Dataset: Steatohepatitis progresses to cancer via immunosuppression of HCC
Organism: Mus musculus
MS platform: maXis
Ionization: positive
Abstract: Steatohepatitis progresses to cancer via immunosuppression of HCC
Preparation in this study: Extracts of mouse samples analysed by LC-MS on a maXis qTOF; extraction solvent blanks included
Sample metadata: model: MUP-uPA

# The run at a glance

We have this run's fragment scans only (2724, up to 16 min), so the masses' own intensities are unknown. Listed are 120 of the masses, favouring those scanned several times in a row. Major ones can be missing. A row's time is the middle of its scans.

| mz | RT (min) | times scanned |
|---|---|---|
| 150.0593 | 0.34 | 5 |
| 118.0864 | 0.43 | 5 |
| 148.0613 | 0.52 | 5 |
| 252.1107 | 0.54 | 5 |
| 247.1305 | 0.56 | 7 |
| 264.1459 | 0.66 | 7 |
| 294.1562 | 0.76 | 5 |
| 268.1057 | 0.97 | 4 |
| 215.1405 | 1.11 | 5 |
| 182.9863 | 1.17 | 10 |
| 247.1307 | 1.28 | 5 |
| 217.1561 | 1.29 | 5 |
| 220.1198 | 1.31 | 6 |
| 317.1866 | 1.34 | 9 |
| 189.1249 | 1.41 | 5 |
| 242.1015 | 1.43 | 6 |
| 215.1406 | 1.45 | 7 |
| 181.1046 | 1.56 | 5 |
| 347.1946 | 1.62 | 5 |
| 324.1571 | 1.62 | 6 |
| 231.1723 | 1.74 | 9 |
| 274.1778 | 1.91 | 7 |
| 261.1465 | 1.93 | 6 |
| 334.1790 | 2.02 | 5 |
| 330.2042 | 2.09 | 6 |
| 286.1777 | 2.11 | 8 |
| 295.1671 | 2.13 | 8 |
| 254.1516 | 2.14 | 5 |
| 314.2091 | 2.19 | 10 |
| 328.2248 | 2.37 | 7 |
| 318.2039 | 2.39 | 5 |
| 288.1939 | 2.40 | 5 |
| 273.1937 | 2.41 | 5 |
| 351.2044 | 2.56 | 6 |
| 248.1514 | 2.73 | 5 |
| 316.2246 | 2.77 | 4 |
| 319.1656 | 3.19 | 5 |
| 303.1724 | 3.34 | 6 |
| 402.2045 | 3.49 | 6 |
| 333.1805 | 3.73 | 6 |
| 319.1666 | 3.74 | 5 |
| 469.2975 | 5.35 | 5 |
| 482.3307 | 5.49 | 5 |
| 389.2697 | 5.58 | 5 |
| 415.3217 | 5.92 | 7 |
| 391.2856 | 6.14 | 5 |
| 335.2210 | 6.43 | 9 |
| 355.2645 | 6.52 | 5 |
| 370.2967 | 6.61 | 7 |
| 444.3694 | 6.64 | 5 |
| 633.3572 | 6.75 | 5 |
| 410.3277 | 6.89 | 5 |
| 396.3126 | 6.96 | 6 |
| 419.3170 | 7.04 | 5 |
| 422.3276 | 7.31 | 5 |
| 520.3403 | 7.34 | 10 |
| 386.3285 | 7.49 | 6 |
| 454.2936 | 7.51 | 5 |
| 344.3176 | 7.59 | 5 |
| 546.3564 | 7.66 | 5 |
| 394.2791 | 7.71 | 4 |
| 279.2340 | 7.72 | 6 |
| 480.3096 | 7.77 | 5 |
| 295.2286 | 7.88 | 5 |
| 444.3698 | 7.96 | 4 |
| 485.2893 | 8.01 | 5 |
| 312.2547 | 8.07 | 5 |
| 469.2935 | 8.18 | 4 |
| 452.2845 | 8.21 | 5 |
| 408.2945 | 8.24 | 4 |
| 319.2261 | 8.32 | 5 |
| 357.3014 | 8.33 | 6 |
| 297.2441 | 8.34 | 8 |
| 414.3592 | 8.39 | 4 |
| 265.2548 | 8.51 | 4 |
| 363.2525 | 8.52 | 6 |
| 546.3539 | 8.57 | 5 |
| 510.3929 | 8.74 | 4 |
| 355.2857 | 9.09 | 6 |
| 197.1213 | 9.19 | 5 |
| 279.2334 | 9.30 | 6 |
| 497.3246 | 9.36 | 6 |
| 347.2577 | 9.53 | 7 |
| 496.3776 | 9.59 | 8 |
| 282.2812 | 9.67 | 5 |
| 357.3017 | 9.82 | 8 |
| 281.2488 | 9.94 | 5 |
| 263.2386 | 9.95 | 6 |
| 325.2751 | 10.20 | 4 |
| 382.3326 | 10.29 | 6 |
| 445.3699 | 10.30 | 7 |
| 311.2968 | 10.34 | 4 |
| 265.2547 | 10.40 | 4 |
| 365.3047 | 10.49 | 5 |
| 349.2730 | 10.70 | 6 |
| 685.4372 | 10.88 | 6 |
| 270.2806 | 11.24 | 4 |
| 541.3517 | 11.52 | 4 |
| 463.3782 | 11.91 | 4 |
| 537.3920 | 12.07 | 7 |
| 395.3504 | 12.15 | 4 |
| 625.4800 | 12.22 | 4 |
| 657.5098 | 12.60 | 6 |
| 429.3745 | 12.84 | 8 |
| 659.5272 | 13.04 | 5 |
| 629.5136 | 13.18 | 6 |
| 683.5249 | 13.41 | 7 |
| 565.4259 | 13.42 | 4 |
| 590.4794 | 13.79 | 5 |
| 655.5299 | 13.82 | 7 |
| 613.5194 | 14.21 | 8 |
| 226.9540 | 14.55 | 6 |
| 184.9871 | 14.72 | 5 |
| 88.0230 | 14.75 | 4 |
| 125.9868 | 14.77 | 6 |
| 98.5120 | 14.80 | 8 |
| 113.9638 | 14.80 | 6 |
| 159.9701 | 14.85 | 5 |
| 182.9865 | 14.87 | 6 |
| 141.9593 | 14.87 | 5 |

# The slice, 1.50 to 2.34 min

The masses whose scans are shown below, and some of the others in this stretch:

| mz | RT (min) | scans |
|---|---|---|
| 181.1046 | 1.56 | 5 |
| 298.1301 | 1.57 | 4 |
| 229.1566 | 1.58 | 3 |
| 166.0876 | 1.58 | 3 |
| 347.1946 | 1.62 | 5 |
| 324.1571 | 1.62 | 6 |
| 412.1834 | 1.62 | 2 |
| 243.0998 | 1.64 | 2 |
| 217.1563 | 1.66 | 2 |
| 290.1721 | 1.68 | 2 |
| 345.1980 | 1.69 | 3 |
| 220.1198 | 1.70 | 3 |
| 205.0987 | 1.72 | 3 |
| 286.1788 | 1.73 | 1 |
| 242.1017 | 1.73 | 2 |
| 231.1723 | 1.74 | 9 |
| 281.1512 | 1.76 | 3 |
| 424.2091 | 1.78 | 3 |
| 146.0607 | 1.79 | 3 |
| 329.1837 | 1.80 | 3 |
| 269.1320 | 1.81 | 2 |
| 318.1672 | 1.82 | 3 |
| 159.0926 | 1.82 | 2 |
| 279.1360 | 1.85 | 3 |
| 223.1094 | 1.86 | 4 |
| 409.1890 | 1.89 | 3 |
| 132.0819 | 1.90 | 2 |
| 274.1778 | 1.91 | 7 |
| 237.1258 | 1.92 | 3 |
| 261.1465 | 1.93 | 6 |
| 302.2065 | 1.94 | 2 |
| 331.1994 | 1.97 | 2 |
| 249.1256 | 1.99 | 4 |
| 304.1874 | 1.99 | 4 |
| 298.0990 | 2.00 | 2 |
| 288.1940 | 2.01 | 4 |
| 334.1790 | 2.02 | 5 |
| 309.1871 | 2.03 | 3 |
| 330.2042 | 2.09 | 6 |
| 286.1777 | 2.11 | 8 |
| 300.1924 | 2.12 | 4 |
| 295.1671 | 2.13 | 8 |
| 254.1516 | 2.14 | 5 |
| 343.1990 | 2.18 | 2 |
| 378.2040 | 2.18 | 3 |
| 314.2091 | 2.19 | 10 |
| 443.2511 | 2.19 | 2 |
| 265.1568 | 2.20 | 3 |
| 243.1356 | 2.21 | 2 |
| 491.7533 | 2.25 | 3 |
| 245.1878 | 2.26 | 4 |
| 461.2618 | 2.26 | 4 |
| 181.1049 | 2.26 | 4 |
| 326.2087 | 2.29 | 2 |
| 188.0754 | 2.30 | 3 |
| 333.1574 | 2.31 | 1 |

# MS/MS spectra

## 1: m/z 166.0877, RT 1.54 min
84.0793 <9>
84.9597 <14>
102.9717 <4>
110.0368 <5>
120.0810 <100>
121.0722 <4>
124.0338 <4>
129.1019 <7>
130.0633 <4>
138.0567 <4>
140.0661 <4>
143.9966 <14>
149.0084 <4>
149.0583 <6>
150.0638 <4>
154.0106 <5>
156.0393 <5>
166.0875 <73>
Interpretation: Composition C9H12NO2+; not identified further. (p = 0.99).
Ranked candidates: Cinnamic acid, O=C(O)C=Cc1ccccc1 as [M+NH4]+: 0.23; Phenylalanine, NC(Cc1ccccc1)C(=O)O as [M+H]+: 0.09; none of these: 0.68
Peak assignments: m/z 166.0875 precursor; m/z 149.0583 C9H9O2+ (loss of NH3); m/z 120.0810 C8H10N+ (loss of CH2O2); m/z 84.0793 C5H10N+ (loss of C4H2O2)

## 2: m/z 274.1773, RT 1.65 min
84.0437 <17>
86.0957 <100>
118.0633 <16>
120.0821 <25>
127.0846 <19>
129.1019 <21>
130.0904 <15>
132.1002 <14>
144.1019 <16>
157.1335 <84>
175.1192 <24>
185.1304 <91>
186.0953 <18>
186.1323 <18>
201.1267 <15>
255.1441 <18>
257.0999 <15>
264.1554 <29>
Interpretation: Likely formula C12H23N3O4 ([M+H]+, ion C12H24N3O4+). A better scan would help confirm this. (p = 0.82).
Ranked candidates for C12H23N3O4 [M+H]+: Ala-Leu-Ala, CC(C)CC(NC(=O)C(C)N)C(=O)NC(C)C(=O)O: 0.16; Leu-Ala-Ala, CC(C)CC(N)C(=O)NC(C)C(=O)NC(C)C(=O)O: 0.09; Ile-Ala-Ala, CCC(C)C(N)C(=O)NC(C)C(=O)NC(C)C(=O)O: 0.06; Ala-Ile-Ala, CCC(C)C(NC(=O)C(C)N)C(=O)NC(C)C(=O)O: 0.03; none of these: 0.66
Peak assignments: m/z 185.1304 C9H17N2O2+ (loss of C3H7NO2); m/z 157.1335 C8H17N2O+; m/z 144.1019 C7H14NO2+; m/z 129.1019 C6H13N2O+; m/z 120.0821 C8H10N+; m/z 86.0957 C5H12N+; m/z 84.0437 C4H6NO+

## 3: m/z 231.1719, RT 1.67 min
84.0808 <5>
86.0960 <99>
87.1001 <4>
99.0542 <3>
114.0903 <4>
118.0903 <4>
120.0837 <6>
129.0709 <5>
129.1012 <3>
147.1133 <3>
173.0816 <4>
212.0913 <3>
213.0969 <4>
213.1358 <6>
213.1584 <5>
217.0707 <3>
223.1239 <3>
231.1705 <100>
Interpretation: Likely formula C11H22N2O3 ([M+H]+, ion C11H23N2O3+). (p = 0.95). Likely class: Carboxylic acids and derivatives.
Ranked candidates for C11H22N2O3 [M+H]+: CCCCNCC(=O)NC(C(=O)O)C(C)C: 0.06; Leucylvaline, CC(C)CC(N)C(=O)NC(C(=O)O)C(C)C: 0.04; none of these: 0.90
Peak assignments: m/z 231.1705 precursor; m/z 213.1584 C11H21N2O2+ (loss of H2O); m/z 114.0903 C6H12NO+; m/z 86.0960 C5H12N+; m/z 84.0808 C5H10N+

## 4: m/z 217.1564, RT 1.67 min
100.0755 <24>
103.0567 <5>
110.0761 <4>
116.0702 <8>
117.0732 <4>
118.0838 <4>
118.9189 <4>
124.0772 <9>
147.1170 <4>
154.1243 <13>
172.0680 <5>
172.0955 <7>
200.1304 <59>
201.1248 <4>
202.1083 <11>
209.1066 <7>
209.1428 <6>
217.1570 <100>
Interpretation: Likely formula C10H20N2O3 ([M+H]+, ion C10H21N2O3+). (p = 0.80).
Peak assignments: m/z 217.1570 precursor; m/z 201.1248 C9H17N2O3+ (loss of CH4); m/z 200.1304 C10H18NO3+ (loss of NH3); m/z 172.0955 C8H14NO3+ (loss of C2H7N); m/z 154.1243 C9H16NO+ (loss of CH5NO2); m/z 124.0772 C7H10NO+; m/z 116.0702 C5H10NO2+; m/z 100.0755 C5H10NO+

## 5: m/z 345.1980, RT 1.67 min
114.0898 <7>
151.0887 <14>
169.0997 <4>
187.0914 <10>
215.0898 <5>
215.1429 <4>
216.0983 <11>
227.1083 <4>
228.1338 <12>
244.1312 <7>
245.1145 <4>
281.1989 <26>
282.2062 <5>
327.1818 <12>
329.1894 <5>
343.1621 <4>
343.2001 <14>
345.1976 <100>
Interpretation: No formula scored well. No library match.

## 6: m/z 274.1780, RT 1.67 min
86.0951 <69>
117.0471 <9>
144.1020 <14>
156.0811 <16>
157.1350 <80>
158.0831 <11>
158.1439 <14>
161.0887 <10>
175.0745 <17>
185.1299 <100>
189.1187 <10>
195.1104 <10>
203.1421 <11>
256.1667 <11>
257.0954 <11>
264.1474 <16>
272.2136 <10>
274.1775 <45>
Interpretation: Likely formula C12H23N3O4 ([M+H]+, ion C12H24N3O4+). (p = 0.80).
Ranked candidates for C12H23N3O4 [M+H]+: Ala-Leu-Ala, CC(C)CC(NC(=O)C(C)N)C(=O)NC(C)C(=O)O: 0.22; Leu-Ala-Ala, CC(C)CC(N)C(=O)NC(C)C(=O)NC(C)C(=O)O: 0.20; Ile-Ala-Ala, CCC(C)C(N)C(=O)NC(C)C(=O)NC(C)C(=O)O: 0.12; Ala-Ile-Ala, CCC(C)C(NC(=O)C(C)N)C(=O)NC(C)C(=O)O: 0.06; none of these: 0.40
Peak assignments: m/z 274.1775 precursor; m/z 256.1667 C12H22N3O3+ (loss of H2O); m/z 185.1299 C9H17N2O2+ (loss of C3H7NO2); m/z 158.0831 C7H12NO3+; m/z 157.1350 C8H17N2O+; m/z 156.0811 C11H10N+; m/z 144.1020 C7H14NO2+; m/z 86.0951 C5H12N+

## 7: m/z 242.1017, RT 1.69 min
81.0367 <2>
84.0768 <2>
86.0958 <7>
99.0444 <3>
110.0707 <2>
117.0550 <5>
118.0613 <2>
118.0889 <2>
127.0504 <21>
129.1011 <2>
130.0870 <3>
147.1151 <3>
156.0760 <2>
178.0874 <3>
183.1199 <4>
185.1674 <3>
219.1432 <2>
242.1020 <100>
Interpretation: Best ion formula, uncertain: C11H16NO5+. A better scan would help confirm this.

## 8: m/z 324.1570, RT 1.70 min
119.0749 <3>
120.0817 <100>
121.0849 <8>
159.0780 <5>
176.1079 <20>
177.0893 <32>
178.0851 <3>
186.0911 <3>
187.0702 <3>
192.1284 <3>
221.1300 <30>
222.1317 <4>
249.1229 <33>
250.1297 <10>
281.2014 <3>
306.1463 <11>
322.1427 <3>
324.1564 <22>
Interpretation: [M+H]+ of C15H21N3O5; a weak lead is Phe-Thr-Gly, CC(O)C(NC(=O)C(N)Cc1ccccc1)C(=O)NCC(=O)O or something close to it. (p = 0.52).
Peak assignments: m/z 324.1564 precursor; m/z 306.1463 C15H20N3O4+ (loss of H2O); m/z 249.1229 C13H17N2O3+ (loss of C2H5NO2); m/z 221.1300 C12H17N2O2+; m/z 177.0893 C6H13N2O4+; m/z 176.1079 C11H14NO+; m/z 159.0780 C6H11N2O3+; m/z 120.0817 C8H10N+

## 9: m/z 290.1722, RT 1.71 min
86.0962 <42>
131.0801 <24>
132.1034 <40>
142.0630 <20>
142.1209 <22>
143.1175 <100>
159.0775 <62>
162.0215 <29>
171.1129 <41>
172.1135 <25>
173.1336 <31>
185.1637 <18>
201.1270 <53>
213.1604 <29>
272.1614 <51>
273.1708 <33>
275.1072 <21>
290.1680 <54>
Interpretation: Precursor loses H2O to 272.1614. Tentative formulas, best first: C12H24N3O5+, score 0.87. If right, neutral C12H23N3O5, [M+H]+. Under C12H24N3O5+: assigned product ions: 272.1614 C12H22N3O4+, 213.1604 C11H21N2O2+, 185.1637 C10H21N2O+, 171.1129 C8H15N2O2+, 159.0775 C6H11N2O3+, 143.1175 C7H15N2O+, 132.1034 C6H14NO2+, 131.0801 C5H11N2O2+, 86.0962 C5H12N+. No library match.

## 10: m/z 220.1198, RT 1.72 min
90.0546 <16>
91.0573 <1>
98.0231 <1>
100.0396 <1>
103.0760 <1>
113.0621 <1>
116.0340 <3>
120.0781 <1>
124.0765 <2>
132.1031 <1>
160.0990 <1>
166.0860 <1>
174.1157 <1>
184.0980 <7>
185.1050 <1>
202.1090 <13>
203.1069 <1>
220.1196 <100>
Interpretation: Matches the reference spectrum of pantothenic acid. Formula C9H17NO5, ion [M+H]+, structure CC(C)(CO)C(O)C(=O)NCCC(=O)O. Class: Organooxygen compounds.
Peak assignments: m/z 220.1196 precursor; m/z 202.1090 C9H16NO4+ (loss of H2O); m/z 184.0980 C9H14NO3+ (loss of 2 H2O); m/z 124.0765 C7H10NO+; m/z 116.0340 C4H6NO3+ (*C(=O)NCCC(=O)O); m/z 103.0760 C5H11O2+ (*C(O)C(C)(C)CO); m/z 98.0231 C4H4NO2+; m/z 90.0546 C3H8NO2+

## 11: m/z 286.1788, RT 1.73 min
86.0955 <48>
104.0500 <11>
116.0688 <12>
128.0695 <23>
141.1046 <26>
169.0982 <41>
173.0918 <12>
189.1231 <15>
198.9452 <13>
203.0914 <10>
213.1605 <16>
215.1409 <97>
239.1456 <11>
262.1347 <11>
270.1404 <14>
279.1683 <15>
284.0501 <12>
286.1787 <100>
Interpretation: [M+H]+ of C13H23N3O4; a weak lead is Ala-Pro-Val, CC(N)C(=O)N1CCCC1C(=O)NC(C(=O)O)C(C)C or something close to it. A better scan would help confirm this. (p = 0.50).
Peak assignments: m/z 286.1787 precursor; m/z 215.1409 C10H19N2O3+ (loss of C3H5NO); m/z 213.1605 C11H21N2O2+ (loss of C2H3NO2); m/z 189.1231 C8H17N2O3+ (loss of C5H7NO); m/z 173.0918 C7H13N2O3+; m/z 169.0982 C8H13N2O2+; m/z 128.0695 C6H10NO2+; m/z 104.0500 C7H6N+; m/z 86.0955 C5H12N+

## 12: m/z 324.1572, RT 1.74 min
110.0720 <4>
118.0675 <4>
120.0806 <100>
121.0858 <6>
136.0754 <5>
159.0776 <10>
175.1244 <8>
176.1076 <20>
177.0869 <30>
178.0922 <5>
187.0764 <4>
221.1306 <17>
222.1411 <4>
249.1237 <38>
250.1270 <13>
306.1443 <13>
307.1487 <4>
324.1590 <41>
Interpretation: [M+H]+ of C15H21N3O5; a weak lead is Phe-Thr-Gly, CC(O)C(NC(=O)C(N)Cc1ccccc1)C(=O)NCC(=O)O or something close to it. (p = 0.51).
Peak assignments: m/z 324.1590 precursor; m/z 306.1443 C15H20N3O4+ (loss of H2O); m/z 249.1237 C13H17N2O3+ (loss of C2H5NO2); m/z 221.1306 C12H17N2O2+; m/z 177.0869 C6H13N2O4+; m/z 176.1076 C11H14NO+; m/z 175.1244 C11H15N2+; m/z 159.0776 C6H11N2O3+; m/z 136.0754 C8H10NO+; m/z 120.0806 C8H10N+

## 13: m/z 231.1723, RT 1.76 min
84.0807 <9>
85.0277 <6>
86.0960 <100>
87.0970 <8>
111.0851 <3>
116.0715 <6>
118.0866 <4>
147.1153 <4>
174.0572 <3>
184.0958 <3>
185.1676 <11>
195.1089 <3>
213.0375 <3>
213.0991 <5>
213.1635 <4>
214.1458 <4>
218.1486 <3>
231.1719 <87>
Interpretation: Likely ValylIsoleucine, CCC(C)C(NC(=O)C(N)C(C)C)C(=O)O or a close isomer (C11H22N2O3, [M+H]+). A better scan would help confirm this. (p = 0.72).
Peak assignments: m/z 231.1719 precursor; m/z 214.1458 C11H20NO3+ (loss of NH3); m/z 118.0866 C5H12NO2+; m/z 116.0715 C5H10NO2+; m/z 86.0960 C5H12N+; m/z 85.0277 C4H5O2+; m/z 84.0807 C5H10N+

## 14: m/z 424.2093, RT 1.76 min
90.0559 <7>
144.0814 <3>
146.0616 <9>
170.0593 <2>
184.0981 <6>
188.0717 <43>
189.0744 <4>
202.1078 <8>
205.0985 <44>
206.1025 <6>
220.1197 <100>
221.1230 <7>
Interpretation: Best ion formula, uncertain: C18H31N3NaO7+. Another ion of the same compound would help confirm this. (p = 0.56).
Peak assignments: m/z 220.1197 C9H18NO5+; m/z 188.0717 C11H10NO2+; m/z 184.0981 C9H14NO3+; m/z 146.0616 C9H8NO+; m/z 90.0559 C3H8NO2+

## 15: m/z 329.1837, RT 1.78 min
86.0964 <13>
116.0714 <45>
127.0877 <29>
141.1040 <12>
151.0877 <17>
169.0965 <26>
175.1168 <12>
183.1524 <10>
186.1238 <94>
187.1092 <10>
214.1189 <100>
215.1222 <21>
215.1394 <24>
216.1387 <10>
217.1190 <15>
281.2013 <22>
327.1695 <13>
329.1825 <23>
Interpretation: Likely formula C14H24N4O5 ([M+H]+, ion C14H25N4O5+). A better scan would help confirm this. (p = 0.80).
Peak assignments: m/z 329.1825 precursor; m/z 217.1190 C9H17N2O4+; m/z 215.1394 C10H19N2O3+; m/z 214.1189 C9H16N3O3+; m/z 187.1092 C8H15N2O3+; m/z 186.1238 C8H16N3O2+; m/z 169.0965 C8H13N2O2+; m/z 151.0877 C8H11N2O+; m/z 141.1040 C7H13N2O+; m/z 127.0877 C6H11N2O+; m/z 116.0714 C5H10NO2+; m/z 86.0964 C5H12N+

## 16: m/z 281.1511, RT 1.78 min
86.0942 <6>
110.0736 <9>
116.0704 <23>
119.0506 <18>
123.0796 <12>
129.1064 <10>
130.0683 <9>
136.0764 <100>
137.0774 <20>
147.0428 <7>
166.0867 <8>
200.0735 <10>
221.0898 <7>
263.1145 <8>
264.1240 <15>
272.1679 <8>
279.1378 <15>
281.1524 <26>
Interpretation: Likely formula C14H20N2O4 ([M+H]+, ion C14H21N2O4+). (p = 0.92). Likely class: Carboxylic acids and derivatives.
Ranked candidates for C14H20N2O4 [M+H]+: Tyrosyl-Valine, CC(C)C(NC(=O)C(N)Cc1ccc(O)cc1)C(=O)O: 0.15; CCCC(NC(=O)C(N)Cc1ccc(O)cc1)C(=O)O (in silico): 0.05; none of these: 0.80
Peak assignments: m/z 281.1524 precursor; m/z 264.1240 C14H18NO4+ (loss of NH3); m/z 200.0735 C12H10NO2+; m/z 166.0867 C9H12NO2+; m/z 147.0428 C9H7O2+; m/z 136.0764 C8H10NO+; m/z 123.0796 C8H11O+; m/z 119.0506 C8H7O+; m/z 116.0704 C5H10NO2+

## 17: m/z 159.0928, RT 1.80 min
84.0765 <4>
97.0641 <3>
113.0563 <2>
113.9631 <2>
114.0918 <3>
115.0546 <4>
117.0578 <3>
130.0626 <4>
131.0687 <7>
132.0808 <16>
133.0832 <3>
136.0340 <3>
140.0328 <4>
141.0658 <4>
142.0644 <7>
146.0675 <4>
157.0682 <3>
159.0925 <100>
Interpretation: Likely formula C10H10N2 ([M+H]+, ion C10H11N2+).

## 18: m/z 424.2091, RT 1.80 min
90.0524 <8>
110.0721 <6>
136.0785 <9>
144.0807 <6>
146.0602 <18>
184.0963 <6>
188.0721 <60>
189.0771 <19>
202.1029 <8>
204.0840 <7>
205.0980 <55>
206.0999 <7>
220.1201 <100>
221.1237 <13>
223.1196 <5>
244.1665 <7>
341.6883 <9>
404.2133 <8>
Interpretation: Best ion formula, uncertain: C18H31N3NaO7+. Another ion of the same compound would help confirm this. (p = 0.86).
Peak assignments: m/z 220.1201 C9H18NO5+; m/z 204.0840 C6H15NNaO5+; m/z 188.0721 C11H10NO2+; m/z 146.0602 C9H8NO+; m/z 110.0721 C5H8N3+

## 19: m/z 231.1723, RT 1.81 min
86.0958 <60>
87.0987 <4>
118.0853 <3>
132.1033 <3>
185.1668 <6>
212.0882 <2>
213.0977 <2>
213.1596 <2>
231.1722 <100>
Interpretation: Likely formula C11H22N2O3 ([M+H]+, ion C11H23N2O3+). (p = 0.98).
Peak assignments: m/z 231.1722 precursor; m/z 185.1668 C10H21N2O+ (loss of CH2O2); m/z 132.1033 C6H14NO2+ (loss of C5H9NO); m/z 118.0853 C5H12NO2+; m/z 86.0958 C5H12N+

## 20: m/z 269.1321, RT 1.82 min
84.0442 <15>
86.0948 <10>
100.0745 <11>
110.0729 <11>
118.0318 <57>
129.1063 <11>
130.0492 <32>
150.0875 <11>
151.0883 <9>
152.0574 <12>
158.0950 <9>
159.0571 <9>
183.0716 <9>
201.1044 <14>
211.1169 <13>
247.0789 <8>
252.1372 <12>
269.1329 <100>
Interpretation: Fragments with one fitting formula: 86.0948 C5H12N+. No formula scored well. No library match.

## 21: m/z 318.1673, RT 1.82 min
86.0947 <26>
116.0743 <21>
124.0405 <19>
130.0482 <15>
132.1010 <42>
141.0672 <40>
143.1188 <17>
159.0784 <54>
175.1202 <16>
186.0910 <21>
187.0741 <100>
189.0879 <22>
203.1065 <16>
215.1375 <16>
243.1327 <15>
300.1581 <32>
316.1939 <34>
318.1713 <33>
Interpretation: Likely formula C13H23N3O6 ([M+H]+, ion C13H24N3O6+). A better scan would help confirm this. (p = 0.91).
Peak assignments: m/z 300.1581 C13H22N3O5+ (loss of H2O); m/z 243.1327 C11H19N2O4+ (loss of C2H5NO2); m/z 215.1375 C10H19N2O3+; m/z 189.0879 C7H13N2O4+; m/z 186.0910 C12H12NO+; m/z 159.0784 C6H11N2O3+; m/z 143.1188 C7H15N2O+; m/z 141.0672 C6H9N2O2+; m/z 132.1010 C6H14NO2+; m/z 124.0405 C6H6NO2+

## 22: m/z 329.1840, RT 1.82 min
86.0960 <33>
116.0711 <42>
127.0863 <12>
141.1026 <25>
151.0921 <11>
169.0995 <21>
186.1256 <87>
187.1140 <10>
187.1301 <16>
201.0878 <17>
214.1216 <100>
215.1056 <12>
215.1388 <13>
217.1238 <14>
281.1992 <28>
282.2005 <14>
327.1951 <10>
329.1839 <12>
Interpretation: Likely formula C14H24N4O5 ([M+H]+, ion C14H25N4O5+). (p = 0.73).
Ranked candidates for C14H24N4O5 [M+H]+: Asn-Val-Pro, CC(C)C(NC(=O)C(N)CC(N)=O)C(=O)N1CCCC1C(=O)O: 0.19; none of these: 0.81
Peak assignments: m/z 329.1839 precursor; m/z 215.1388 C10H19N2O3+; m/z 201.0878 C8H13N2O4+; m/z 169.0995 C8H13N2O2+; m/z 141.1026 C7H13N2O+; m/z 127.0863 C6H11N2O+; m/z 116.0711 C5H10NO2+; m/z 86.0960 C5H12N+

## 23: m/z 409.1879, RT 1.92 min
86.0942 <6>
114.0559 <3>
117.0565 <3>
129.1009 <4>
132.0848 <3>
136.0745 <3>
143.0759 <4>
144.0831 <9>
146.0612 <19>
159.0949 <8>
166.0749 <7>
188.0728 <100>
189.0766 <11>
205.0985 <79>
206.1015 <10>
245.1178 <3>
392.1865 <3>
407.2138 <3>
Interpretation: Composition C22H25N4O4+; not identified further. (p = 0.99). Likely class: Indoles and derivatives.
Peak assignments: m/z 205.0985 C11H13N2O2+; m/z 188.0728 C11H10NO2+; m/z 146.0612 C9H8NO+; m/z 129.1009 C6H13N2O+

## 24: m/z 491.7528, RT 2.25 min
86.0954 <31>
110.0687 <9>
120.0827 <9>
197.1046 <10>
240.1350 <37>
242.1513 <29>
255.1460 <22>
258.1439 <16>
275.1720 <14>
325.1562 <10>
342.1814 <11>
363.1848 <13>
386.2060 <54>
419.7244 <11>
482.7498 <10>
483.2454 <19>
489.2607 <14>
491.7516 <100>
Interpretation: Fragments with one fitting formula: 86.0954 C5H12N+. No formula scored well. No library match.

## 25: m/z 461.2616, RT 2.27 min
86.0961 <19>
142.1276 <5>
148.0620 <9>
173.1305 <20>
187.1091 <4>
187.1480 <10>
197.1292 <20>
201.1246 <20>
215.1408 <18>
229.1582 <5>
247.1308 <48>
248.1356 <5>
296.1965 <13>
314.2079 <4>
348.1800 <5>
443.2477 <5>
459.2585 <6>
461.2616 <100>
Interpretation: Likely formula C20H36N4O8 ([M+H]+, ion C20H37N4O8+). (p = 0.91).
Peak assignments: m/z 443.2477 C20H35N4O7+ (loss of H2O); m/z 314.2079 C15H28N3O4+; m/z 296.1965 C15H26N3O3+; m/z 229.1582 C16H21O+; m/z 215.1408 C10H19N2O3+; m/z 201.1246 C9H17N2O3+; m/z 197.1292 C10H17N2O2+; m/z 187.1480 C14H19+; m/z 187.1091 C8H15N2O3+; m/z 173.1305 C8H17N2O2+; m/z 148.0620 C5H10NO4+; m/z 86.0961 C5H12N+

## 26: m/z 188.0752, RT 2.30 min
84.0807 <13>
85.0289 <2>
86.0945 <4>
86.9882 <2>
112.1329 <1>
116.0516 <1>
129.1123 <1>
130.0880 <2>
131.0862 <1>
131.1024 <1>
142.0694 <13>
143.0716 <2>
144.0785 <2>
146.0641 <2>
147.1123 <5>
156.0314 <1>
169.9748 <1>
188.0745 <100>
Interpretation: Best ion formula, uncertain: C8H14NO2S+. (p = 0.53). Likely class: Carboxylic acids and derivatives.
Peak assignments: m/z 188.0745 precursor; m/z 146.0641 C6H12NOS+ (loss of C2H2O); m/z 142.0694 C7H12NS+ (loss of CH2O2); m/z 130.0880 C6H12NO2+ (loss of C2H2S); m/z 85.0289 C4H5O2+; m/z 84.0807 C5H10N+

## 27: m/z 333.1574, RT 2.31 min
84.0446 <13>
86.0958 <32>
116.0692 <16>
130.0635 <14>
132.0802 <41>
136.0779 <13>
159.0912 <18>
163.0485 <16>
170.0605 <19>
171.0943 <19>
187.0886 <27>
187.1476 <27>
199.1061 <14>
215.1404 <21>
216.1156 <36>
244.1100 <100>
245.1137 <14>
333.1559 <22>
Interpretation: Fragments with one fitting formula: 116.0692 C5H10NO2+, 86.0958 C5H12N+. Tentative formulas, best first: C16H21N4O4+, score 0.29. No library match.

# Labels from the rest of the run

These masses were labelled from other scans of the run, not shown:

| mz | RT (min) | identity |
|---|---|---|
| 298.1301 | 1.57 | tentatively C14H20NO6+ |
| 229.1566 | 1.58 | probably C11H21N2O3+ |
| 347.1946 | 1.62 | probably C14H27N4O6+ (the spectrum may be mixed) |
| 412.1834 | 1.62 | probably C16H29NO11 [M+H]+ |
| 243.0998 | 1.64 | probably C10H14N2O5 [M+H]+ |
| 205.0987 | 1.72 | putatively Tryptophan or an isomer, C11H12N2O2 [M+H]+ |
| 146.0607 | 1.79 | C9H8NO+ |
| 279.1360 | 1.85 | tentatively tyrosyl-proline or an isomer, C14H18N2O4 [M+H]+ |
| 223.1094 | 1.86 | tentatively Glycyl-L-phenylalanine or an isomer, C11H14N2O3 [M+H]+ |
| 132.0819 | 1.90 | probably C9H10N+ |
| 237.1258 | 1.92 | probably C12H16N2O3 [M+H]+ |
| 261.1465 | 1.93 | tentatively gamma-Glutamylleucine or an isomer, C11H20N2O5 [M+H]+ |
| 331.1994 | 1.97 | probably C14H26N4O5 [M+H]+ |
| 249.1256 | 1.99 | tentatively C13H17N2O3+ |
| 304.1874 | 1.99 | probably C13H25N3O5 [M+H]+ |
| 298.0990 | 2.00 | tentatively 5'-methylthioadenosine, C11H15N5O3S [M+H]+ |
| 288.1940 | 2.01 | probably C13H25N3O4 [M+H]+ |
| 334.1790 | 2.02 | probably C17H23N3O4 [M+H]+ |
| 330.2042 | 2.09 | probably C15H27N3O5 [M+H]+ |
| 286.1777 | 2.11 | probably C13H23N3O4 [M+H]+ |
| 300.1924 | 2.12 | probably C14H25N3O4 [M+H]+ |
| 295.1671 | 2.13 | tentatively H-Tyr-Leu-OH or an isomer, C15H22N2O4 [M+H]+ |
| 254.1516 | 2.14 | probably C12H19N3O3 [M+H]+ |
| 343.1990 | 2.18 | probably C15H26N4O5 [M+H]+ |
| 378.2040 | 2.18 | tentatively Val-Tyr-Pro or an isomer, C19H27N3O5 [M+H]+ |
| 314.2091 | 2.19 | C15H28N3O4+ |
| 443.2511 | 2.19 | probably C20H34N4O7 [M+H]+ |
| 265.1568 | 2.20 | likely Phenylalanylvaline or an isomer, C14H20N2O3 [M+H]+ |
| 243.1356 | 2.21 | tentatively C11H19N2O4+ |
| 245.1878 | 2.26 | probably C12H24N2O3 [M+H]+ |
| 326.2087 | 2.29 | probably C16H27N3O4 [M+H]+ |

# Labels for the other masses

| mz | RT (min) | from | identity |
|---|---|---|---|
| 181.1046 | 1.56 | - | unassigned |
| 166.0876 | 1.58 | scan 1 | C9H12NO2+ |
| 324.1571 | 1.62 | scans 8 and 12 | tentatively Phe-Thr-Gly or an isomer, C15H21N3O5 [M+H]+ |
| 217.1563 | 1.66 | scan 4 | probably C10H20N2O3 [M+H]+ |
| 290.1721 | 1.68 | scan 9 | unassigned |
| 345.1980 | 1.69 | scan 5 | unassigned |
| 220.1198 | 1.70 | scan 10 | putatively pantothenic acid, C9H17NO5 [M+H]+ |
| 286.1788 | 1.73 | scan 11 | tentatively Ala-Pro-Val or an isomer, C13H23N3O4 [M+H]+ |
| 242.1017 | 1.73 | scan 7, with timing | tentatively C11H16NO5+, though it may just be [M+Na]+ of the molecule that gives 220.1198 (putatively pantothenic acid) |
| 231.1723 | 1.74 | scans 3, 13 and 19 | likely ValylIsoleucine or an isomer, C11H22N2O3 [M+H]+ |
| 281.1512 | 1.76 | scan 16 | probably C14H20N2O4 [M+H]+ |
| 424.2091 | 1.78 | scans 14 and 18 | tentatively C18H31N3NaO7+ |
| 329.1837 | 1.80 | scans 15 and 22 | probably C14H24N4O5 [M+H]+ |
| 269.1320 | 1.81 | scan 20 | unassigned |
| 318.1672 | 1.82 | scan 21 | probably C13H23N3O6 [M+H]+ |
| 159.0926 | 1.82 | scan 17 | probably C10H10N2 [M+H]+ |
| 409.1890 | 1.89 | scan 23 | C22H25N4O4+ |
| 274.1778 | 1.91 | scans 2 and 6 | probably C12H23N3O4 [M+H]+ |
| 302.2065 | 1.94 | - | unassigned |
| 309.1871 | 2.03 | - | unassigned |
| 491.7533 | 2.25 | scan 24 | unassigned |
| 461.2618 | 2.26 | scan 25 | probably C20H36N4O8 [M+H]+ |
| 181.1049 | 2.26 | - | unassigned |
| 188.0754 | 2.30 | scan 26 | tentatively C8H14NO2S+ |
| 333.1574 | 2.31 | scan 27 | unassigned |